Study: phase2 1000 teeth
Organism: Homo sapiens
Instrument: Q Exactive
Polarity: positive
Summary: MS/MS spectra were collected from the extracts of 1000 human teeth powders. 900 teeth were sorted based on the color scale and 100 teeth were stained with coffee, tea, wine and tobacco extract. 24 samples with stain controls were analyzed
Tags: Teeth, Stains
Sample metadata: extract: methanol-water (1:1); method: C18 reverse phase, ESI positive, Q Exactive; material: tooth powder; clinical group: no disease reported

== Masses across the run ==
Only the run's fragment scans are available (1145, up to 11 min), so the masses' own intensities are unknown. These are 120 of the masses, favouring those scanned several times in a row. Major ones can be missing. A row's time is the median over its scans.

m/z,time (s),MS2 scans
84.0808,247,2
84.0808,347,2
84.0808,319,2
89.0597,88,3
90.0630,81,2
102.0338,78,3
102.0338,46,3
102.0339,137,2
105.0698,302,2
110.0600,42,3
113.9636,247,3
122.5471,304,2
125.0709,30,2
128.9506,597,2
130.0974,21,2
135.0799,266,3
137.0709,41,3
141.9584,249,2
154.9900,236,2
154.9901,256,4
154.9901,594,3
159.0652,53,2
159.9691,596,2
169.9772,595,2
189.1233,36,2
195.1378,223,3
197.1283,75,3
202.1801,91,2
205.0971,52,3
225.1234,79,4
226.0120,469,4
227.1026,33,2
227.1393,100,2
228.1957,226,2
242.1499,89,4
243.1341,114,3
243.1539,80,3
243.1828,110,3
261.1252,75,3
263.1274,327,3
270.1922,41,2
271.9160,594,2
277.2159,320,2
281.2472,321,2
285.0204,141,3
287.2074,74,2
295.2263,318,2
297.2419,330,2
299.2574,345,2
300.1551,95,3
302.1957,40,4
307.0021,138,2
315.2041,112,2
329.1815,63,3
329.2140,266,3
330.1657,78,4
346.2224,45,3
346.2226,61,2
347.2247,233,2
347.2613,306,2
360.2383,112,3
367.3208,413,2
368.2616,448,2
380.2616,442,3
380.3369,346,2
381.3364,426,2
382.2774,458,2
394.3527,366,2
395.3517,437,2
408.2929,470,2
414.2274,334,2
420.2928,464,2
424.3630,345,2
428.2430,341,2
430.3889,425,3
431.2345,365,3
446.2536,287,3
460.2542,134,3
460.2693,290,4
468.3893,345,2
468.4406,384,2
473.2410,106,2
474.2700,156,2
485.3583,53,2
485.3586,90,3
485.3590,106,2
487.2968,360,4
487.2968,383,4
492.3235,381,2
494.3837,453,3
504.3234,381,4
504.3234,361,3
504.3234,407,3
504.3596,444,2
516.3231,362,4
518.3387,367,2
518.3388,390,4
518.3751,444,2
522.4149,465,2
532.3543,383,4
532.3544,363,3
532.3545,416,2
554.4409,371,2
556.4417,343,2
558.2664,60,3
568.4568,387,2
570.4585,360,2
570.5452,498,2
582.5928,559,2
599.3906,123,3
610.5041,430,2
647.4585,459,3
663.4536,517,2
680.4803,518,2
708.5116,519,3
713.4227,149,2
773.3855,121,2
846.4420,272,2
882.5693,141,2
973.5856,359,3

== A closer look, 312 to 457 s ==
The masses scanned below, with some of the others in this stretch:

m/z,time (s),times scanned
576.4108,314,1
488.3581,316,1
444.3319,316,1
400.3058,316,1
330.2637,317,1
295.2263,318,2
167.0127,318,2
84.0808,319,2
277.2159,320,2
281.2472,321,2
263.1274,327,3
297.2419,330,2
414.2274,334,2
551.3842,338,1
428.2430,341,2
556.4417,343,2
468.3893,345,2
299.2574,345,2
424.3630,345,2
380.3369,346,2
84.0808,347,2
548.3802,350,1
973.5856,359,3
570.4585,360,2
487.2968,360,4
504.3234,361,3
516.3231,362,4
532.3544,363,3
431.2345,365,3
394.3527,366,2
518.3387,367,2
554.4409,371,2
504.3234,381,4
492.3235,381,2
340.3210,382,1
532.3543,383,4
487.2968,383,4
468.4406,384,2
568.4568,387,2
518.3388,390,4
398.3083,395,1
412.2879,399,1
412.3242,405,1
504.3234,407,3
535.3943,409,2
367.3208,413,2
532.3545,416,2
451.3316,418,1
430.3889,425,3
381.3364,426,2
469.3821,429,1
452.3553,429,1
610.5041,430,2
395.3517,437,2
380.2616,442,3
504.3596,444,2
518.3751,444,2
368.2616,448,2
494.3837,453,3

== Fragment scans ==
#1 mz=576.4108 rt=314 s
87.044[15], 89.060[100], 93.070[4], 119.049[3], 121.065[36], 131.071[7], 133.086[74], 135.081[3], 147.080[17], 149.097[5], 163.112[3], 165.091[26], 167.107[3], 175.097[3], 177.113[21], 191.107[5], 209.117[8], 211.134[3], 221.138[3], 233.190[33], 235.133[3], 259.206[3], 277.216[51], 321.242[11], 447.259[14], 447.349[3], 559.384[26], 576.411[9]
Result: [M+NH4]+ of C30H54O9; best candidate, uncertain: Anapoe-X-114, CC(C)(C)CC(C)(C)c1ccc(OCCOCCOCCOCCOCCOCCOCCOCCO)cc1. Estimated probability 0.53.
Possible structures for C30H54O9 [M+NH4]+ (probability): Anapoe-X-114, CC(C)(C)CC(C)(C)c1ccc(OCCOCCOCCOCCOCCOCCOCCOCCO)cc1: 0.53 | CCCCCCCCc1ccc(OCCOCCOCCOCCOCCOCCOCCOCCO)cc1: 0.11 | not listed: 0.36
Peaks: 576.411 = C30H58NO9+ precursor | 559.384 = C30H55O9+ loss of NH3 | 447.259 = C22H39O9+ | 277.216 = C18H29O2+ | 233.190 = C16H25O+ | 209.117 = C12H17O3+ | 191.107 = C12H15O2+ | 177.113 = C8H17O4+ | 165.091 = C10H13O2+ | 149.097 = C10H13O+ | 147.080 = C10H11O+ | 133.086 = C6H13O3+ | 131.071 = C6H11O3+ | 121.065 = C8H9O+ | 89.060 = C4H9O2+ | 87.044 = C4H7O2+

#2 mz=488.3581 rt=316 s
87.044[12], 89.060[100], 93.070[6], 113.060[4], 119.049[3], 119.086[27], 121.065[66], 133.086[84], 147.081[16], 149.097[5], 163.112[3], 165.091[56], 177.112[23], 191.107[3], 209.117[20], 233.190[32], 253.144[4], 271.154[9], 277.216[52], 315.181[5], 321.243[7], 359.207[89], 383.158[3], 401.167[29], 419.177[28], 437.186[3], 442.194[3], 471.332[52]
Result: [M+NH4]+ of C26H46O7, probably CC(C)(C)CC(C)(C)c1ccc(OCCOCCOCCOCCOCCOCCO)cc1. Estimated probability 0.77.
Possible structures for C26H46O7 [M+NH4]+ (probability): CC(C)(C)CC(C)(C)c1ccc(OCCOCCOCCOCCOCCOCCO)cc1: 0.77 | not listed: 0.23
Peaks: 471.332 = C26H47O7+ loss of NH3 | 359.207 = C18H31O7+ (*c1ccc(OCCOCCOCCOCCOCCOCCO)cc1) | 315.181 = C16H27O6+ | 271.154 = C14H23O5+ | 233.190 = C16H25O+ (*CCOc1ccc(C(C)(C)CC(C)(C)C)cc1) | 209.117 = C12H17O3+ | 165.091 = C10H13O2+ | 149.097 = C10H13O+ | 147.081 = C10H11O+ | 121.065 = C8H9O+ | 119.086 = C9H11+ | 113.060 = C6H9O2+ | 93.070 = C7H9+ | 87.044 = C4H7O2+

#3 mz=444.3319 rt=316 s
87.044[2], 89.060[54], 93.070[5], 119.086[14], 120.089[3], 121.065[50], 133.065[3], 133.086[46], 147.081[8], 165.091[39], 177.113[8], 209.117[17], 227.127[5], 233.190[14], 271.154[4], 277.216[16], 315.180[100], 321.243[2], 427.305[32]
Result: [M+NH4]+ of C24H42O6, probably CC(C)(C)CC(C)(C)c1ccc(OCCOCCOCCOCCOCCO)cc1. Estimated probability 0.76. Class: Benzene and substituted derivatives.
Possible structures for C24H42O6 [M+NH4]+ (probability): CC(C)(C)CC(C)(C)c1ccc(OCCOCCOCCOCCOCCO)cc1: 0.76 | not listed: 0.24
Peaks: 427.305 = C24H43O6+ loss of NH3 | 315.180 = C16H27O6+ (*c1ccc(OCCOCCOCCOCCOCCO)cc1) | 271.154 = C14H23O5+ | 233.190 = C16H25O+ (*CCOc1ccc(C(C)(C)CC(C)(C)C)cc1) | 227.127 = C12H19O4+ | 209.117 = C12H17O3+ | 165.091 = C10H13O2+ | 147.081 = C10H11O+ | 121.065 = C8H9O+ | 119.086 = C9H11+ | 93.070 = C7H9+

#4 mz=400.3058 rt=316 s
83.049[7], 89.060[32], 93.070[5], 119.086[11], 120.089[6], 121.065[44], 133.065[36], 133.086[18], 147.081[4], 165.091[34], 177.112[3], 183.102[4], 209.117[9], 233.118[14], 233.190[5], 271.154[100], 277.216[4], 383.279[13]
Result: [M+NH4]+ of C22H38O5, probably Triton X-45(n=4), CC(C)(C)CC(C)(C)c1ccc(OCCOCCOCCOCCO)cc1. Estimated probability 0.77.
Possible structures for C22H38O5 [M+NH4]+ (probability): Triton X-45(n=4), CC(C)(C)CC(C)(C)c1ccc(OCCOCCOCCOCCO)cc1: 0.77 | not listed: 0.23
Peaks: 383.279 = C22H39O5+ loss of NH3 | 271.154 = C14H23O5+ (*c1ccc(OCCOCCOCCOCCO)cc1) | 209.117 = C12H17O3+ | 183.102 = C10H15O3+ | 165.091 = C10H13O2+ | 133.065 = C9H9O+ | 121.065 = C8H9O+ | 119.086 = C9H11+ | 93.070 = C7H9+ | 83.049 = C5H7O+

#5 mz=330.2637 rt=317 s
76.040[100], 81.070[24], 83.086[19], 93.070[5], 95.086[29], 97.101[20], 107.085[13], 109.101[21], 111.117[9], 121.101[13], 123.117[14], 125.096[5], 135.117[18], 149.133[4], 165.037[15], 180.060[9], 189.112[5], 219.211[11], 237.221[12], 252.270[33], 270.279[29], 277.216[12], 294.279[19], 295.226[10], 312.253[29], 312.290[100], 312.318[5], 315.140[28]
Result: Tentatively 3-hydroxyhexadecanoyl glycine, CCCCCCCCCCCCCC(O)CC(=O)NCC(=O)O or a related isomer (C18H35NO4, [M+H]+). Estimated probability 0.50.
Peaks: 312.253 = C18H34NO3+ loss of H2O | 295.226 = C18H31O3+ loss of H2O + NH3 | 277.216 = C18H29O2+ loss of 2 H2O + NH3 | 252.270 = C17H34N+ loss of CH2O4 | 237.221 = C16H29O+ loss of C2H7NO3 | 219.211 = C16H27+ | 189.112 = C9H17O4+ | 149.133 = C11H17+ | 135.117 = C10H15+ | 125.096 = C8H13O+ | 123.117 = C9H15+ | 121.101 = C9H13+ | 111.117 = C8H15+ | 109.101 = C8H13+ | 107.085 = C8H11+ | 97.101 = C7H13+ | 95.086 = C7H11+ | 93.070 = C7H9+ | 83.086 = C6H11+ | 81.070 = C6H9+ | 76.040 = C2H6NO2+

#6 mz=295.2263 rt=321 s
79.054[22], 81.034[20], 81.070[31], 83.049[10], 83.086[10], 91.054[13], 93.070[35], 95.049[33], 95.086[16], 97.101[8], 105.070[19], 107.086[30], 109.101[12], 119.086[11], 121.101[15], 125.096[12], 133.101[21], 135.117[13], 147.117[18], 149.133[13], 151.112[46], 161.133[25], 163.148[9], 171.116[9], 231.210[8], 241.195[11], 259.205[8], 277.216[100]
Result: A weak lead: FA 18:3;O, C18H30O3, [M+H]+. Estimated probability 0.55.
Peaks: 277.216 = C18H29O2+ loss of H2O | 259.205 = C18H27O+ loss of 2 H2O | 241.195 = C18H25+ loss of 3 H2O | 231.210 = C17H27+ loss of CH2O2 + H2O | 163.148 = C12H19+ | 161.133 = C12H17+ | 151.112 = C10H15O+ | 149.133 = C11H17+ | 147.117 = C11H15+ | 135.117 = C10H15+ | 133.101 = C10H13+ | 125.096 = C8H13O+ | 121.101 = C9H13+ | 119.086 = C9H11+ | 109.101 = C8H13+ | 107.086 = C8H11+ | 105.070 = C8H9+ | 97.101 = C7H13+ | 95.086 = C7H11+ | 95.049 = C6H7O+ | 93.070 = C7H9+ | 91.054 = C7H7+ | 83.086 = C6H11+ | 83.049 = C5H7O+ | 81.070 = C6H9+ | 81.034 = C5H5O+ | 79.054 = C6H7+

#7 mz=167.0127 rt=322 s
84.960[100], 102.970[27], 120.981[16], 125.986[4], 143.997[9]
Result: Reads as inorganic or metal-containing ion. Estimated probability 0.80.

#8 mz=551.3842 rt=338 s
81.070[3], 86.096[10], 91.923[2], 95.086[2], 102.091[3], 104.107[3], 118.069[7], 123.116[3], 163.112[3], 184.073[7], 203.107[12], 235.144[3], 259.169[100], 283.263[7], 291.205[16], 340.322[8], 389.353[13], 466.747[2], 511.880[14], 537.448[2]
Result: Best ion formula, uncertain: C34H51N2O4+. Estimated probability 0.65.
Possible structures for C34H50N2O4 [M+H]+ (probability): CC(C)(C)c1cc(CCC(=O)NNC(=O)CCc2cc(C(C)(C)C)c3c(c2)C(C)(C)CO3)cc(C(C)(C)C)c1O: 0.11 | CC(C)(C)c1cc(C=CC(=O)NNC(=O)CCc2cc(C(C)(C)C)c(O)c(C(C)(C)C)c2)cc(C(C)(C)C)c1O: 0.05 | not listed: 0.84
Peaks: 389.353 = C25H45N2O+ | 340.322 = C21H42NO2+ | 283.263 = C18H35O2+ | 259.169 = C17H23O2+ | 203.107 = C13H15O2+ | 86.096 = C5H12N+

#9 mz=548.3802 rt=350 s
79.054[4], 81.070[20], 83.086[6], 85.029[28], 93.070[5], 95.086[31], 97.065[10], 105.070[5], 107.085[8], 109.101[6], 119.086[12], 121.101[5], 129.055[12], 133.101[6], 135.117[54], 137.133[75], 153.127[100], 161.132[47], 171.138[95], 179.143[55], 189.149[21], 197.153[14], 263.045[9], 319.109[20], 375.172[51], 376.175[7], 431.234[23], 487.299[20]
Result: Ion C28H54NO9+, likely [M+NH4]+ of C28H50O9; structure open. Estimated probability 0.98. Class: Fatty Acyls.
Possible structures for C28H50O9 [M+NH4]+ (probability): CCCCCCC=CCC(CC(=O)OC(CCCCCCC)CC(=O)O)OC1OC(C)C(O)C(O)C1O: 0.29 | CCCCCCC=CCC(CC(=O)O)OC(=O)CC(CCCCCCC)OC1OC(C)C(O)C(O)C1O (in silico): 0.04 | not listed: 0.67
Peaks: 197.153 = C12H21O2+ | 189.149 = C10H21O3+ | 179.143 = C12H19O+ | 171.138 = C10H19O2+ | 161.132 = C12H17+ | 153.127 = C10H17O+ | 137.133 = C10H17+ | 135.117 = C10H15+ | 133.101 = C10H13+ | 129.055 = C6H9O3+ | 121.101 = C9H13+ | 119.086 = C9H11+ | 109.101 = C8H13+ | 107.085 = C8H11+ | 105.070 = C8H9+ | 97.065 = C6H9O+ | 95.086 = C7H11+ | 93.070 = C7H9+ | 85.029 = C4H5O2+ | 83.086 = C6H11+ | 81.070 = C6H9+ | 79.054 = C6H7+

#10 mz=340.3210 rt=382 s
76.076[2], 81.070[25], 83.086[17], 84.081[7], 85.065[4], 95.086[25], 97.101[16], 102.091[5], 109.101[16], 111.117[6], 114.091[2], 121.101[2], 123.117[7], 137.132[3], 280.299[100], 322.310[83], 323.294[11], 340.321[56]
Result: Ion C21H42NO2+, likely [M+H]+ of C21H41NO2; structure open. Estimated probability 0.91.
Possible structures for C21H41NO2 [M+H]+ (probability): N-[(E,2S,3R)-3-hydroxynonadec-5-en-2-yl]acetamide, CCCCCCCCCCCCCC=CCC(O)C(C)NC(C)=O: 0.18 | not listed: 0.82
Peaks: 340.321 = C21H42NO2+ precursor | 323.294 = C21H39O2+ loss of NH3 | 322.310 = C21H40NO+ loss of H2O | 280.299 = C19H38N+ loss of C2H4O2 | 123.117 = C9H15+ | 111.117 = C8H15+ | 109.101 = C8H13+ | 102.091 = C5H12NO+ | 97.101 = C7H13+ | 95.086 = C7H11+ | 84.081 = C5H10N+ | 83.086 = C6H11+ | 81.070 = C6H9+

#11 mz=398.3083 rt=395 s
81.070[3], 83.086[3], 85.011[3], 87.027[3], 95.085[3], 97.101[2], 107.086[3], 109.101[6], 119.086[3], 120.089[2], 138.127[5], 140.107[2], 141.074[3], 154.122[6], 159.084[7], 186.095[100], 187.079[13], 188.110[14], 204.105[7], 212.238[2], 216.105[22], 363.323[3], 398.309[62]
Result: Ion C23H44NO2S+; neutral C23H43NO2S, RDBE 3; structure open.
Peaks: 398.309 = C23H44NO2S+ precursor | 216.105 = C10H18NO2S+ | 204.105 = C9H18NO2S+ | 188.110 = C9H18NOS+ | 187.079 = C9H15O2S+ | 186.095 = C9H16NOS+ | 159.084 = C8H15OS+ | 154.122 = C9H16NO+ | 138.127 = C9H16N+ | 109.101 = C8H13+

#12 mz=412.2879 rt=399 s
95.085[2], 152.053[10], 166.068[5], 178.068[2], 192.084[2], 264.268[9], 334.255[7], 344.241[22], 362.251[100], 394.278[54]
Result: Ion C23H42NO3S+, likely [M+H]+ of C23H41NO3S; structure open. Estimated probability 0.98.
Peaks: 394.278 = C23H40NO2S+ loss of H2O | 362.251 = C22H36NOS+ | 344.241 = C22H34NS+ | 334.255 = C21H36NS+ loss of C2H6O3 | 264.268 = C18H34N+ | 166.068 = C9H12NS+ | 152.053 = C8H10NS+

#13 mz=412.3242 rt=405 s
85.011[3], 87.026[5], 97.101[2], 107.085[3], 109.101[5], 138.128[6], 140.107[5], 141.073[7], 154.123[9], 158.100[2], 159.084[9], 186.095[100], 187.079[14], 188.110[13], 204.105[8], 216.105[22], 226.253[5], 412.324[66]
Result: Level 4: C24H46NO2S+.
Peaks: 412.324 = C24H46NO2S+ precursor | 226.253 = C15H32N+ | 216.105 = C10H18NO2S+ | 204.105 = C9H18NO2S+ | 188.110 = C9H18NOS+ | 187.079 = C9H15O2S+ | 186.095 = C9H16NOS+ | 159.084 = C8H15OS+ | 154.123 = C9H16NO+ | 141.073 = C8H13S+ | 140.107 = C8H14NO+ | 138.128 = C9H16N+ | 109.101 = C8H13+ | 87.026 = C4H7S+

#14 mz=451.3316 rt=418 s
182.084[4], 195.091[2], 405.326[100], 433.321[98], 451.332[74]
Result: Ion C29H43N2O2+, likely [M+H]+ of C29H42N2O2; structure open. Estimated probability 0.96.
Possible structures for C29H42N2O2 [M+H]+ (probability): O=C(O)CCCCCCCCCCCCCCCCCc1nccc2c1[nH]c1ccccc12 (in silico): 0.13 | not listed: 0.87
Peaks: 451.332 = C29H43N2O2+ precursor | 433.321 = C29H41N2O+ loss of H2O | 405.326 = C28H41N2+ loss of CH2O2

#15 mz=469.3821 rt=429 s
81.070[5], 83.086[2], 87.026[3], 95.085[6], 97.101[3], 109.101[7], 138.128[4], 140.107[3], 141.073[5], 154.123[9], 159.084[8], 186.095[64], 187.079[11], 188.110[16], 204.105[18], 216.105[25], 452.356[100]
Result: Formula only (level 4): ion C27H53N2O2S+; adduct uncertain.
Peaks: 452.356 = C27H50NO2S+ loss of NH3 | 216.105 = C10H18NO2S+ | 204.105 = C9H18NO2S+ | 188.110 = C9H18NOS+ | 187.079 = C9H15O2S+ | 186.095 = C9H16NOS+ | 159.084 = C8H15OS+ | 154.123 = C9H16NO+ | 141.073 = C8H13S+ | 109.101 = C8H13+ | 95.085 = C7H11+ | 81.070 = C6H9+

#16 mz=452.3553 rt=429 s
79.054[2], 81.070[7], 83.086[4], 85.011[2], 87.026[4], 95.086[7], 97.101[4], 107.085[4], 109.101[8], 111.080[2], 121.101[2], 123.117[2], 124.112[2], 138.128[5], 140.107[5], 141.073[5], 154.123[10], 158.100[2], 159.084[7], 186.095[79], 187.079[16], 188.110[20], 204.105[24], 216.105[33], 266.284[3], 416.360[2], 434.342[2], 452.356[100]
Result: Level 4: C27H50NO2S+.
Peaks: 452.356 = C27H50NO2S+ precursor | 216.105 = C10H18NO2S+ | 204.105 = C9H18NO2S+ | 188.110 = C9H18NOS+ | 187.079 = C9H15O2S+ | 186.095 = C9H16NOS+ | 159.084 = C8H15OS+ | 154.123 = C9H16NO+ | 141.073 = C8H13S+ | 140.107 = C8H14NO+ | 138.128 = C9H16N+ | 109.101 = C8H13+ | 107.085 = C8H11+ | 97.101 = C7H13+ | 95.086 = C7H11+ | 87.026 = C4H7S+ | 83.086 = C6H11+ | 81.070 = C6H9+

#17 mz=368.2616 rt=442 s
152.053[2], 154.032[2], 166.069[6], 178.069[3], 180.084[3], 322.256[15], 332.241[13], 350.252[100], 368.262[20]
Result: Best ion formula, uncertain: C21H38NO2S+. Estimated probability 0.73.
Peaks: 368.262 = C21H38NO2S+ precursor | 350.252 = C21H36NOS+ loss of H2O | 332.241 = C21H34NS+ loss of 2 H2O | 322.256 = C20H36NS+ loss of CH2O2 | 166.069 = C9H12NS+

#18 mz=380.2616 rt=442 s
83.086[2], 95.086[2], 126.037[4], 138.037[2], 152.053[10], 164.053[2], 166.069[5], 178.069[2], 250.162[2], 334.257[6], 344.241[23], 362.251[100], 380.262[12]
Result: Best ion formula, uncertain: C22H38NO2S+. Estimated probability 0.71.
Peaks: 380.262 = C22H38NO2S+ precursor | 362.251 = C22H36NOS+ loss of H2O | 344.241 = C22H34NS+ loss of 2 H2O | 334.257 = C21H36NS+ loss of CH2O2 | 166.069 = C9H12NS+ | 152.053 = C8H10NS+

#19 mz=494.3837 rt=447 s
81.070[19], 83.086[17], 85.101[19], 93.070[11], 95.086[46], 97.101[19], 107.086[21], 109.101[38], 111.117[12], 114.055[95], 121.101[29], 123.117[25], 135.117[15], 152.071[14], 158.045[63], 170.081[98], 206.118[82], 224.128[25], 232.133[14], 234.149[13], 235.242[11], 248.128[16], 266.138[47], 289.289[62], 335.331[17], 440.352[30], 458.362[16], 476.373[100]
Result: Ion C29H52NO5+, likely [M+H]+ of C29H51NO5; structure open. Estimated probability 0.86.
Peaks: 476.373 = C29H50NO4+ loss of H2O | 458.362 = C29H48NO3+ loss of 2 H2O | 440.352 = C29H46NO2+ loss of 3 H2O | 335.331 = C23H43O+ | 289.289 = C21H37+ | 266.138 = C14H20NO4+ | 248.128 = C14H18NO3+ | 235.242 = C17H31+ | 234.149 = C14H20NO2+ | 232.133 = C14H18NO2+ | 224.128 = C12H18NO3+ | 206.118 = C12H16NO2+ | 170.081 = C8H12NO3+ | 158.045 = C6H8NO4+ | 152.071 = C8H10NO2+ | 135.117 = C10H15+ | 123.117 = C9H15+ | 121.101 = C9H13+ | 114.055 = C5H8NO2+ | 111.117 = C8H15+ | 109.101 = C8H13+ | 107.086 = C8H11+ | 97.101 = C7H13+ | 95.086 = C7H11+ | 93.070 = C7H9+ | 85.101 = C6H13+ | 83.086 = C6H11+ | 81.070 = C6H9+

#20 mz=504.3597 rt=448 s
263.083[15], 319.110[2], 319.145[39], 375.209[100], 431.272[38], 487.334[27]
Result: Composition C30H51NO3P+; not identified further. Another ion of the same compound would help confirm this. Estimated probability 0.93.
Peaks: 487.334 = C30H48O3P+ loss of NH3 | 431.272 = C26H40O3P+ loss of C4H11N | 375.209 = C22H32O3P+ | 319.145 = C18H24O3P+ | 263.083 = C14H16O3P+

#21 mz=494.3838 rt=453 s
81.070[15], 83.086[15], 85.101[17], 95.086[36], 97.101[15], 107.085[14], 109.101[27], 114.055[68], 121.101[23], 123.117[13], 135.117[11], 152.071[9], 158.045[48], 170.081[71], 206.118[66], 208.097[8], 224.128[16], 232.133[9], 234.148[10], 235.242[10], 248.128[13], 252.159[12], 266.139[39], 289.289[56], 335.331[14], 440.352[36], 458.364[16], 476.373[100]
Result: Ion C29H52NO5+, likely [M+H]+ of C29H51NO5; structure open. Estimated probability 0.86.
Peaks: 476.373 = C29H50NO4+ loss of H2O | 458.364 = C29H48NO3+ loss of 2 H2O | 440.352 = C29H46NO2+ loss of 3 H2O | 335.331 = C23H43O+ | 289.289 = C21H37+ | 266.139 = C14H20NO4+ | 252.159 = C14H22NO3+ | 248.128 = C14H18NO3+ | 235.242 = C17H31+ | 234.148 = C14H20NO2+ | 232.133 = C14H18NO2+ | 224.128 = C12H18NO3+ | 208.097 = C11H14NO3+ | 206.118 = C12H16NO2+ | 170.081 = C8H12NO3+ | 158.045 = C6H8NO4+ | 152.071 = C8H10NO2+ | 135.117 = C10H15+ | 123.117 = C9H15+ | 121.101 = C9H13+ | 114.055 = C5H8NO2+ | 109.101 = C8H13+ | 107.085 = C8H11+ | 97.101 = C7H13+ | 95.086 = C7H11+ | 85.101 = C6H13+ | 83.086 = C6H11+ | 81.070 = C6H9+

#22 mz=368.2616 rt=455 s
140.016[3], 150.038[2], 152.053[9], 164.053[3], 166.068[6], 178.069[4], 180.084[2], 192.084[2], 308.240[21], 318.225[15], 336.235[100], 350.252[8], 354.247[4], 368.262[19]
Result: Ion C21H38NO2S+, likely [M+H]+ of C21H37NO2S; structure open. Estimated probability 0.97. Class: Azoles.
Possible structures for C21H37NO2S [M+H]+ (probability): CCCCCCCCCCCCCCCc1sc(C)nc1C(=O)OC (in silico): 0.15 | CCCCCCCCCCCCCCCCc1scnc1C(=O)OC (in silico): 0.06 | methyl 2-amino-5-pentadecylthiophene-3-carboxylate, CCCCCCCCCCCCCCCc1cc(C(=O)OC)c(N)s1: 0.04 | not listed: 0.75
Peaks: 368.262 = C21H38NO2S+ precursor | 350.252 = C21H36NOS+ loss of H2O | 336.235 = C20H34NOS+ loss of CH4O | 318.225 = C20H32NS+ | 308.240 = C19H34NS+ loss of C2H4O2 | 166.068 = C9H12NS+ | 152.053 = C8H10NS+

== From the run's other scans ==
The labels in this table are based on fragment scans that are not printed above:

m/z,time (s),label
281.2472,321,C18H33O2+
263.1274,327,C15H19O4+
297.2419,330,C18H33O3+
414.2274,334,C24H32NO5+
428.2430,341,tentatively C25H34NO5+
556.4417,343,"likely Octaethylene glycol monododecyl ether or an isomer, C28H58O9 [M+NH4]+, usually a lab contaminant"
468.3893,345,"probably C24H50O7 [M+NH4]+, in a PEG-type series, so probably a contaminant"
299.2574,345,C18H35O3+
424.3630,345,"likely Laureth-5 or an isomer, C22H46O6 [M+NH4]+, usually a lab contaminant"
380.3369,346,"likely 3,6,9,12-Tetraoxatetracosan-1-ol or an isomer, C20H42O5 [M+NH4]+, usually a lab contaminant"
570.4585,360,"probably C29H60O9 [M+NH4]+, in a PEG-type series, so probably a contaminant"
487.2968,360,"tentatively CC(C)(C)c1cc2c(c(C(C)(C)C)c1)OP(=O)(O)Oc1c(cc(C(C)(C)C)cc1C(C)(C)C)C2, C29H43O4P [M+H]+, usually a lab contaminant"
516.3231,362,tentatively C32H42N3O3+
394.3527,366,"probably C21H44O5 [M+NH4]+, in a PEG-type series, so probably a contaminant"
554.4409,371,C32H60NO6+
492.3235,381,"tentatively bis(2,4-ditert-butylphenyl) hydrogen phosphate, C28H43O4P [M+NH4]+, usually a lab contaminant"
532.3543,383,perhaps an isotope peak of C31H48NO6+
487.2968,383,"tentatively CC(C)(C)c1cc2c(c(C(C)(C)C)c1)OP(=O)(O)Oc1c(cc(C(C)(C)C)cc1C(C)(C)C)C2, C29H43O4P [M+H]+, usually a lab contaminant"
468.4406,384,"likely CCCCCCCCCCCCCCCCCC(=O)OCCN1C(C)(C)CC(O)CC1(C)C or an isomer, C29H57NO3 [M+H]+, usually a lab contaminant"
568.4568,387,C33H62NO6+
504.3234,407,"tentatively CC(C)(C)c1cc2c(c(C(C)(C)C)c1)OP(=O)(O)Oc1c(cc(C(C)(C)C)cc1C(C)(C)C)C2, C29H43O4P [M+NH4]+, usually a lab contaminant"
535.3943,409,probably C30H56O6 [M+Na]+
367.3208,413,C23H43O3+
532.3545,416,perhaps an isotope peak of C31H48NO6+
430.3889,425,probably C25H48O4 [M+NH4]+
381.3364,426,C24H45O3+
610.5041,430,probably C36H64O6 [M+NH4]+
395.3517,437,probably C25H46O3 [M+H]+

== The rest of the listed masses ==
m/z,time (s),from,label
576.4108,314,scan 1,"tentatively Anapoe-X-114, C30H54O9 [M+NH4]+, usually a lab contaminant"
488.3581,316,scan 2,"likely CC(C)(C)CC(C)(C)c1ccc(OCCOCCOCCOCCOCCOCCO)cc1, C26H46O7 [M+NH4]+, usually a lab contaminant"
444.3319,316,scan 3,"likely CC(C)(C)CC(C)(C)c1ccc(OCCOCCOCCOCCOCCO)cc1, C24H42O6 [M+NH4]+, usually a lab contaminant"
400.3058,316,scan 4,"likely Triton X-45(n=4), C22H38O5 [M+NH4]+, usually a lab contaminant"
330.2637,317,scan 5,"tentatively 3-hydroxyhexadecanoyl glycine or an isomer, C18H35NO4 [M+H]+"
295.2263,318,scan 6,"tentatively FA 18:3;O, C18H30O3 [M+H]+"
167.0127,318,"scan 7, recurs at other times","probably an inorganic or metal-containing ion (perhaps background, or a peak's tail)"
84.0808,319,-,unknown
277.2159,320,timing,probably [M+H-H2O]+ of the molecule that gives 295.2263 (tentatively FA 18:3;O)
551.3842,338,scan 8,tentatively C34H51N2O4+
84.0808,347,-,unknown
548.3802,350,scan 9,probably C28H50O9 [M+NH4]+
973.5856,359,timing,"probably [2M+H]+ of the molecule that gives 487.2968 (C29H43O4P), usually a lab contaminant"
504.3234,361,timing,"probably [M+NH4]+ of the molecule that gives 487.2968 (C29H43O4P), usually a lab contaminant"
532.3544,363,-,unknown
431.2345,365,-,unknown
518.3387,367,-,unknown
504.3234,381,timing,"probably [M+NH4]+ of the molecule that gives 487.2968 (C29H43O4P), usually a lab contaminant"
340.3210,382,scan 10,probably C21H41NO2 [M+H]+
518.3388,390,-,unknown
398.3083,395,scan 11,C23H44NO2S+
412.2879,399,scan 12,probably C23H41NO3S [M+H]+
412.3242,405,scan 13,C24H46NO2S+
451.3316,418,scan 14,probably C29H42N2O2 [M+H]+
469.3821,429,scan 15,C27H53N2O2S+
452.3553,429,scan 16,C27H50NO2S+
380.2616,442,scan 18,tentatively C22H38NO2S+
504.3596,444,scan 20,probably C30H51NO3P+
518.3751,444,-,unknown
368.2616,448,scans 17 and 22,probably C21H37NO2S [M+H]+
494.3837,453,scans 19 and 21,probably C29H51NO5 [M+H]+

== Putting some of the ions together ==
- At 318 s, 2 masses probably come from one molecule, tentatively FA 18:3;O (C18H30O3): 295.2263 [M+H]+ and 277.2159 [M+H-H2O]+.
- At 360 s, 3 masses probably come from one molecule, tentatively CC(C)(C)c1cc2c(c(C(C)(C)C)c1)OP(=O)(O)Oc1c(cc(C(C)(C)C)cc1C(C)(C)C)C2 (C29H43O4P), usually a lab contaminant: 487.2968 [M+H]+, 504.3234 [M+NH4]+ and 973.5856 [2M+H]+.
- At 383 s, 2 masses probably come from one molecule, tentatively CC(C)(C)c1cc2c(c(C(C)(C)C)c1)OP(=O)(O)Oc1c(cc(C(C)(C)C)cc1C(C)(C)C)C2 (C29H43O4P), usually a lab contaminant: 487.2968 [M+H]+ and 504.3234 [M+NH4]+.